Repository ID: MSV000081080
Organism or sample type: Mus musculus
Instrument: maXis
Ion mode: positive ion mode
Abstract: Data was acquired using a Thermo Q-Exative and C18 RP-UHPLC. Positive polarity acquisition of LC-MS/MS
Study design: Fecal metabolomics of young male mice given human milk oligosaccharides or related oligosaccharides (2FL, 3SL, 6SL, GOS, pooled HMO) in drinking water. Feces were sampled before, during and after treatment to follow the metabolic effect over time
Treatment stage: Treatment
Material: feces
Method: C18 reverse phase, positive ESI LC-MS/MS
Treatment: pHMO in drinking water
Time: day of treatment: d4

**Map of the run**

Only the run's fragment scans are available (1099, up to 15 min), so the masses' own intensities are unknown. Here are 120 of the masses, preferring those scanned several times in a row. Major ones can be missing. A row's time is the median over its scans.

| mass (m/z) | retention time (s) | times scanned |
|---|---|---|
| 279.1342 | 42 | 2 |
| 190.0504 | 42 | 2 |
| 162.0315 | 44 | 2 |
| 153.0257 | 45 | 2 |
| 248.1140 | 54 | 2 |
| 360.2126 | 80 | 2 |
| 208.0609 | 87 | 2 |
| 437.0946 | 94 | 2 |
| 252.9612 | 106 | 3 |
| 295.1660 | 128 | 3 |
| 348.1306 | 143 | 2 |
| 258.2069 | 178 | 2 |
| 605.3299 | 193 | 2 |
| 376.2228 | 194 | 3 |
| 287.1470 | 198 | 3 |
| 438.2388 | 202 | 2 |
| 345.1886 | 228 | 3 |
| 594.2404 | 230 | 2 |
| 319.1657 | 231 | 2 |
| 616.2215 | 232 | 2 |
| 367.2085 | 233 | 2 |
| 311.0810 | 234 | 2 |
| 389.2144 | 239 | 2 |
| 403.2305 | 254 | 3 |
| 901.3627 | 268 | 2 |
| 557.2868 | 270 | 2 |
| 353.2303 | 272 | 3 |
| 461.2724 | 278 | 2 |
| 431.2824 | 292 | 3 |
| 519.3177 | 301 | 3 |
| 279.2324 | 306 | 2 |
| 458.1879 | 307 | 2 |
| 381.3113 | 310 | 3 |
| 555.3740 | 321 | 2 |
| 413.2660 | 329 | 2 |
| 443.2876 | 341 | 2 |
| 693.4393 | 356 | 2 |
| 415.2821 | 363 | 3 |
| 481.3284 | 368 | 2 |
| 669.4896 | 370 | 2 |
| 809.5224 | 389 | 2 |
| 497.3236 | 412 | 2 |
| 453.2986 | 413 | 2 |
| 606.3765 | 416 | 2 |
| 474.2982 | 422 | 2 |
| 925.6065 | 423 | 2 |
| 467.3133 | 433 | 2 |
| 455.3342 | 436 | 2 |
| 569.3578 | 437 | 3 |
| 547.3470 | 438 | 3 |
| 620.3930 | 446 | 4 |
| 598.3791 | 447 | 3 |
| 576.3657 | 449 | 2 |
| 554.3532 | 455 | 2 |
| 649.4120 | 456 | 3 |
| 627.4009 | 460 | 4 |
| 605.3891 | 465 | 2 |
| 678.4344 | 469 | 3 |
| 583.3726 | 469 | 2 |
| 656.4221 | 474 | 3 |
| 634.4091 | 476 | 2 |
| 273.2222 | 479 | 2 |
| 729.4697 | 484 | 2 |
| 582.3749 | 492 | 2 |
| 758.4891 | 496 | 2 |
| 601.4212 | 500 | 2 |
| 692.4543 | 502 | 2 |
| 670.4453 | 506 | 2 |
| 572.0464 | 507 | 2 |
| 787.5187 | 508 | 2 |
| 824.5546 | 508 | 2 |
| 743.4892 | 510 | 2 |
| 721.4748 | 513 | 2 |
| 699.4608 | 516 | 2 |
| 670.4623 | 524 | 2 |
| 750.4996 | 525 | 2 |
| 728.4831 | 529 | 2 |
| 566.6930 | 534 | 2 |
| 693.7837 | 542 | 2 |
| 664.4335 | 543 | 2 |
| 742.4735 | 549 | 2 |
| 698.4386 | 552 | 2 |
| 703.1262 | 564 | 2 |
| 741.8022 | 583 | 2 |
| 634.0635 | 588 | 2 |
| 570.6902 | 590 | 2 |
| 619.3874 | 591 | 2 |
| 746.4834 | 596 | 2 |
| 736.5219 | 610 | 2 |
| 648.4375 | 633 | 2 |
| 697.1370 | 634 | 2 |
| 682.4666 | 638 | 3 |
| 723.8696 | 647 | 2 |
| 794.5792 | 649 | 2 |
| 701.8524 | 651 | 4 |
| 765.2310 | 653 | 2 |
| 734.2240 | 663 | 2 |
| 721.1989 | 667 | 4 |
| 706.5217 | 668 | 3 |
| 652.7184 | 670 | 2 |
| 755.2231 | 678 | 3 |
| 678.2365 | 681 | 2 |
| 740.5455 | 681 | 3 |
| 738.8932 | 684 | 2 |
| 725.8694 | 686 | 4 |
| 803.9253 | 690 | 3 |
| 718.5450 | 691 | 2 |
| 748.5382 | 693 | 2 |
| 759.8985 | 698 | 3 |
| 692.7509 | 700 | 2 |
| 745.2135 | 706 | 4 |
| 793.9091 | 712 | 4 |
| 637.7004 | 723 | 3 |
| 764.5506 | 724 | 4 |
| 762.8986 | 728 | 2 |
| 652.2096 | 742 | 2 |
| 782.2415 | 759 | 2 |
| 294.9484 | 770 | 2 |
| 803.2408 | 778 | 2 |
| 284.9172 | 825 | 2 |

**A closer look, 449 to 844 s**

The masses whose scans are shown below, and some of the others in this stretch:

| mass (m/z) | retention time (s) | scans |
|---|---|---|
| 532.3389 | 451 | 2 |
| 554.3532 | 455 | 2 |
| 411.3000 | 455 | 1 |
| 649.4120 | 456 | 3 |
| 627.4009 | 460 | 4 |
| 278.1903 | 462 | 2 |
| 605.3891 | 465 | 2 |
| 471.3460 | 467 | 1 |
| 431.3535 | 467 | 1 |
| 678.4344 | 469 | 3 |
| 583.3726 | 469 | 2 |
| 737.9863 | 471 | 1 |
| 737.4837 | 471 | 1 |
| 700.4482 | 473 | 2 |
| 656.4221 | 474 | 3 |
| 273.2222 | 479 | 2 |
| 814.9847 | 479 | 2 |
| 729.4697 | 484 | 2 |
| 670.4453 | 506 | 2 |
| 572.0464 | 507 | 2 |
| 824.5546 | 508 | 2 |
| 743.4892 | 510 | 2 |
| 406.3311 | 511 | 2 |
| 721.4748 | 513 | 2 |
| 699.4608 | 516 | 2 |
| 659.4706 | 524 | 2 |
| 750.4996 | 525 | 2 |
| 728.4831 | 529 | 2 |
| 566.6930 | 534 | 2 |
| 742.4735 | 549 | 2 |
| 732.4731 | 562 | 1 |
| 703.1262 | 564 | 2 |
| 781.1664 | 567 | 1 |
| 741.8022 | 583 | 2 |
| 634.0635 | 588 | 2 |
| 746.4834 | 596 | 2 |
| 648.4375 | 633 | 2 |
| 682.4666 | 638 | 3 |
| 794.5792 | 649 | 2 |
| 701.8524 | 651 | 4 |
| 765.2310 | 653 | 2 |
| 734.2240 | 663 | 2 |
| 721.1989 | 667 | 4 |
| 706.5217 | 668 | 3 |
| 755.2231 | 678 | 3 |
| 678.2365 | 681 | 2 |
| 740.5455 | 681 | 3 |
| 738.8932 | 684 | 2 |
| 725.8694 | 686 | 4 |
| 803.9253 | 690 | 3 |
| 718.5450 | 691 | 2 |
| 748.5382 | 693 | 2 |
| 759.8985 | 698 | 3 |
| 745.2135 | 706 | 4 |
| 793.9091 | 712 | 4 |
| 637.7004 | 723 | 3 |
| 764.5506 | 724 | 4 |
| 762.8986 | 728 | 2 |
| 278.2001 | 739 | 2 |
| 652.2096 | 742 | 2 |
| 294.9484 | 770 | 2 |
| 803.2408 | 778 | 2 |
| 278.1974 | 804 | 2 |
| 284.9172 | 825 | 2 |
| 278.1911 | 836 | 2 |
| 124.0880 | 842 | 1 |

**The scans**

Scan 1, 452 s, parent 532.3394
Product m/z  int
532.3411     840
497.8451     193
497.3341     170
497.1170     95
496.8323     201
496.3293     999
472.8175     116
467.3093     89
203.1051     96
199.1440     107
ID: Formula candidates: C27H51NO7P+, score 0.18.

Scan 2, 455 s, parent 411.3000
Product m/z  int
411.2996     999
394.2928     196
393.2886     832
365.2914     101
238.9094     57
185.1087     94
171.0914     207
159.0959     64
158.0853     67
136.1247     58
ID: Best ion formula, uncertain: C26H39N2O2+.
Possible structures for C26H38N2O2 [M+H]+ (probability): Ircinal A, O=CC1=CC2(O)CCC=CCCCCN3CCC1C1(CC4C=CCCCCN4C21)C3 0.21; something else 0.79
Peak formulas, by exact mass: 411.2996 C26H39N2O2+ precursor; 393.2886 C26H37N2O+; 185.1087 C12H13N2+; 171.0914 C11H11N2+

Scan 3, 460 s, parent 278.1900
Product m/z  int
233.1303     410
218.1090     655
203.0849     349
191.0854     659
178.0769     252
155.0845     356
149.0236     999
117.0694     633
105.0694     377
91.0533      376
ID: Composition C20H24N+; not identified further.

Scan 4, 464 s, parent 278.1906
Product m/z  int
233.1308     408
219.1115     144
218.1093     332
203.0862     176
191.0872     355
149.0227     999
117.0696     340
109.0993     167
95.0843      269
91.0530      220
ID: Composition C20H24N+; not identified further.

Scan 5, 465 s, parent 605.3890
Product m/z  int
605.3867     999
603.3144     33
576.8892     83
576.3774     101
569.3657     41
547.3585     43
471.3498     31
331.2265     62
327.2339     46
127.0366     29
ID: Mass differences fit 2 H2O to 569.3657.

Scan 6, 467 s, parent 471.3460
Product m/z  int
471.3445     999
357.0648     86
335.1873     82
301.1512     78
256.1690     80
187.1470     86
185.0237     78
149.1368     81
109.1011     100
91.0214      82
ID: Best ion formula, uncertain: C30H47O4+.

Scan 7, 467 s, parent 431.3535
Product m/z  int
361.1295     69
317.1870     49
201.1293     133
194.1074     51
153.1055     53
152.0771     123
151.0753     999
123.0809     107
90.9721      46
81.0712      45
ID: Best ion formula, uncertain: C28H47O3+.
Peak formulas, by exact mass: 151.0753 C9H11O2+; 123.0809 C8H11O+; 81.0712 C6H9+

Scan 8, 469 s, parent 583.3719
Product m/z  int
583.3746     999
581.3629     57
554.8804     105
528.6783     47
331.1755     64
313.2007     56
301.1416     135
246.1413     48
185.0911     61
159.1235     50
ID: No confident match or formula.

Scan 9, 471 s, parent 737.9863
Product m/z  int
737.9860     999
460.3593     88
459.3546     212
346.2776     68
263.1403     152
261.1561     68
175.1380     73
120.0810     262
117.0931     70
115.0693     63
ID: Fragments with one fitting formula: 120.0810 C8H10N+. Possible markers: 120.0810 (phenylalanine immonium).

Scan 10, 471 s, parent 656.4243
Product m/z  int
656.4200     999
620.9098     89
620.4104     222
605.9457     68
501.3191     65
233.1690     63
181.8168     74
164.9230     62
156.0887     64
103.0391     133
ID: Fragments with one fitting formula: 103.0391 C4H7O3+.

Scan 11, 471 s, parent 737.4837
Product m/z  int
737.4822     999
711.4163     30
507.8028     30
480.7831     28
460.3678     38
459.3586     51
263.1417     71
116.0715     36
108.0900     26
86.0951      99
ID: Fragments with one fitting formula: 116.0715 C5H10NO2+, 86.0951 C5H12N+. Possible markers: 86.0951 (leucine or isoleucine immonium).

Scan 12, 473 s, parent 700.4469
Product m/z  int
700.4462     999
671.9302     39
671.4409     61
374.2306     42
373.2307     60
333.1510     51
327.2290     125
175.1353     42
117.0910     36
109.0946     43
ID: Unknown.

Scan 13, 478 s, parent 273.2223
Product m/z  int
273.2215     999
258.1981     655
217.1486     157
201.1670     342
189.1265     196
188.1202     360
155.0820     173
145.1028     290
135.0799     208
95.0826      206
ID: Best ion formula, uncertain: C19H29O+.

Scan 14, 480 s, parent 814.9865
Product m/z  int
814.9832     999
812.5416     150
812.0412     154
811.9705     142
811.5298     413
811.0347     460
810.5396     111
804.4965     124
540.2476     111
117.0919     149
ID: Fragments with one fitting formula: 117.0919 C6H13O2+.

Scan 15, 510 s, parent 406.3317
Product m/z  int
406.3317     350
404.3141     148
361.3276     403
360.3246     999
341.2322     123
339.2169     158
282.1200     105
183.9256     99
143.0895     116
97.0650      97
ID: Best ion formula, uncertain: C25H44NO3+.

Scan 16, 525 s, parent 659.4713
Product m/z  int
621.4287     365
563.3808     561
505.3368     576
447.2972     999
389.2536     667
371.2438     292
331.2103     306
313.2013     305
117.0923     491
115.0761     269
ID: Fragments with one fitting formula: 117.0923 C6H13O2+, 115.0761 C6H11O2+.

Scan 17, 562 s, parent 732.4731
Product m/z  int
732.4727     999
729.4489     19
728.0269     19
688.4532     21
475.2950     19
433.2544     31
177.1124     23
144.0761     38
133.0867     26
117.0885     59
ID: No confident match or formula.

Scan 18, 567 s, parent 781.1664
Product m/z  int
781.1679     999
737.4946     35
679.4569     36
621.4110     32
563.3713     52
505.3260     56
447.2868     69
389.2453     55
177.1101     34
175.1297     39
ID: Unassigned.

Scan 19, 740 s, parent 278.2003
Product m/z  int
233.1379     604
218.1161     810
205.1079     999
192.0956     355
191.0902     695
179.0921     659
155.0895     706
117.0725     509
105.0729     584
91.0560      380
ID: Not annotated.

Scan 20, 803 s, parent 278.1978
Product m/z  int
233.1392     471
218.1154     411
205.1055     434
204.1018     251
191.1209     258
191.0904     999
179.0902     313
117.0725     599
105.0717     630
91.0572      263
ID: Mass differences fit C2H7N to 233.1392.

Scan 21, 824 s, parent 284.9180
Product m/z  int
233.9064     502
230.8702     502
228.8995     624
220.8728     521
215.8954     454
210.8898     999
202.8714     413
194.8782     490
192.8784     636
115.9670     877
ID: Reads as inorganic or metal-containing ion. This scan alone may not settle the call.

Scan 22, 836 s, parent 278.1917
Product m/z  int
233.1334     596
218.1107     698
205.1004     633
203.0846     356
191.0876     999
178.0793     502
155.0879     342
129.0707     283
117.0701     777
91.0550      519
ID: Best ion formula, uncertain: C20H24N+. This scan alone may not settle the call.

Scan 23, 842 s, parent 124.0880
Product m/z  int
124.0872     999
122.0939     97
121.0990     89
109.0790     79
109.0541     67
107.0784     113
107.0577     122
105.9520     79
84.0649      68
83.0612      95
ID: Composition C6H10N3+; not identified further. This scan alone may not settle the call.

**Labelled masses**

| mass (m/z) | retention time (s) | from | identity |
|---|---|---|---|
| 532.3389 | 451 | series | likely an ethoxylated polymer, one of a series with steps of C2H4O |
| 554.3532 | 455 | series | likely an ethoxylated polymer, one of a series with steps of C2H4O |
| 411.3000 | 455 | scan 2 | tentatively C26H39N2O2+ |
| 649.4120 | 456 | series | likely an ethoxylated polymer, one of a series with steps of C2H4O |
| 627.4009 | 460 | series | likely an ethoxylated polymer, one of a series with steps of C2H4O |
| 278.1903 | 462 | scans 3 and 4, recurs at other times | probably C20H24N+ (perhaps background, or a peak's tail) |
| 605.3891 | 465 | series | likely an ethoxylated polymer, one of a series with steps of C2H4O |
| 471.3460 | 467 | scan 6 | tentatively C30H47O4+ |
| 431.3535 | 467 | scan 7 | tentatively C28H47O3+ |
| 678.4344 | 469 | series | likely an ethoxylated polymer, one of a series with steps of C2H4O |
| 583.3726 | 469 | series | likely an ethoxylated polymer, one of a series with steps of C2H4O |
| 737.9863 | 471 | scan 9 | unknown |
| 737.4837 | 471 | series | likely an ethoxylated polymer, one of a series with steps of C2H4O |
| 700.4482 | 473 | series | likely an ethoxylated polymer, one of a series with steps of C2H4O |
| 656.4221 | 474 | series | likely an ethoxylated polymer, one of a series with steps of C2H4O |
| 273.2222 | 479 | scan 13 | tentatively C19H29O+ |
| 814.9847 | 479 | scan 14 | unknown |
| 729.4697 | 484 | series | likely an ethoxylated polymer, one of a series with steps of C2H4O |
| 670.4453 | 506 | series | likely an ethoxylated polymer, one of a series with steps of C2H4O |
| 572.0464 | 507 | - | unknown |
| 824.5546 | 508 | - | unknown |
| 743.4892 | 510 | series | likely an ethoxylated polymer, one of a series with steps of C2H4O |
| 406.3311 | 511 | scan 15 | tentatively C25H44NO3+ |
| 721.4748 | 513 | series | likely an ethoxylated polymer, one of a series with steps of C2H4O |
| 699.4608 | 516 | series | likely an ethoxylated polymer, one of a series with steps of C2H4O |
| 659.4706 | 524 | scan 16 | unknown |
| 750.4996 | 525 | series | likely an ethoxylated polymer, one of a series with steps of C2H4O |
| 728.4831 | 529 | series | likely an ethoxylated polymer, one of a series with steps of C2H4O |
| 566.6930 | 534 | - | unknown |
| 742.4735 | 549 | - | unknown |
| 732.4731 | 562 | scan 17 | unknown |
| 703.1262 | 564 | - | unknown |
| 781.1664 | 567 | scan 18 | unknown |
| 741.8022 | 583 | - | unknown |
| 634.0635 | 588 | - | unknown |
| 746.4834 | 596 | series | likely an ethoxylated polymer, one of a series with steps of C2H4O |
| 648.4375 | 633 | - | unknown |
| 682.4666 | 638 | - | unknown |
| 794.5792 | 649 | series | likely an ethoxylated polymer, one of a series with steps of C2H4O |
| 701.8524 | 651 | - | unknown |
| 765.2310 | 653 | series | likely an ethoxylated polymer, one of a series with steps of C2H4O |
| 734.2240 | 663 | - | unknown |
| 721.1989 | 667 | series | likely an ethoxylated polymer, one of a series with steps of C2H4O |
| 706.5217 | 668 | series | likely an ethoxylated polymer, one of a series with steps of C2H4O |
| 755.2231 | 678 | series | likely an ethoxylated polymer, one of a series with steps of C2H4O |
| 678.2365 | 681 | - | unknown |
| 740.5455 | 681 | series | likely an ethoxylated polymer, one of a series with steps of C2H4O |
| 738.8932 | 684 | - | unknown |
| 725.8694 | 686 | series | likely an ethoxylated polymer, one of a series with steps of C2H4O |
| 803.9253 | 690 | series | likely an ethoxylated polymer, one of a series with steps of C2H4O |
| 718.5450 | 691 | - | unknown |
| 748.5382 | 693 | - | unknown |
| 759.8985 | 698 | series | likely an ethoxylated polymer, one of a series with steps of C2H4O |
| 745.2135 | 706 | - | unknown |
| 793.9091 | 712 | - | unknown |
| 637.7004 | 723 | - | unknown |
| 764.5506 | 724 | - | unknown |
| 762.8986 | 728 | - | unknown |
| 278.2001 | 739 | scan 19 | unknown |
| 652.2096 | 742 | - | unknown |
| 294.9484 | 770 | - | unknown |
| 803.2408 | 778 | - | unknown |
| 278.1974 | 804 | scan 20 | unknown |
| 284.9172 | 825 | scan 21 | probably an inorganic or metal-containing ion |
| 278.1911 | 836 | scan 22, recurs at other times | tentatively C20H24N+ (perhaps background, or a peak's tail) |
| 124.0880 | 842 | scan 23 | probably C6H10N3+ |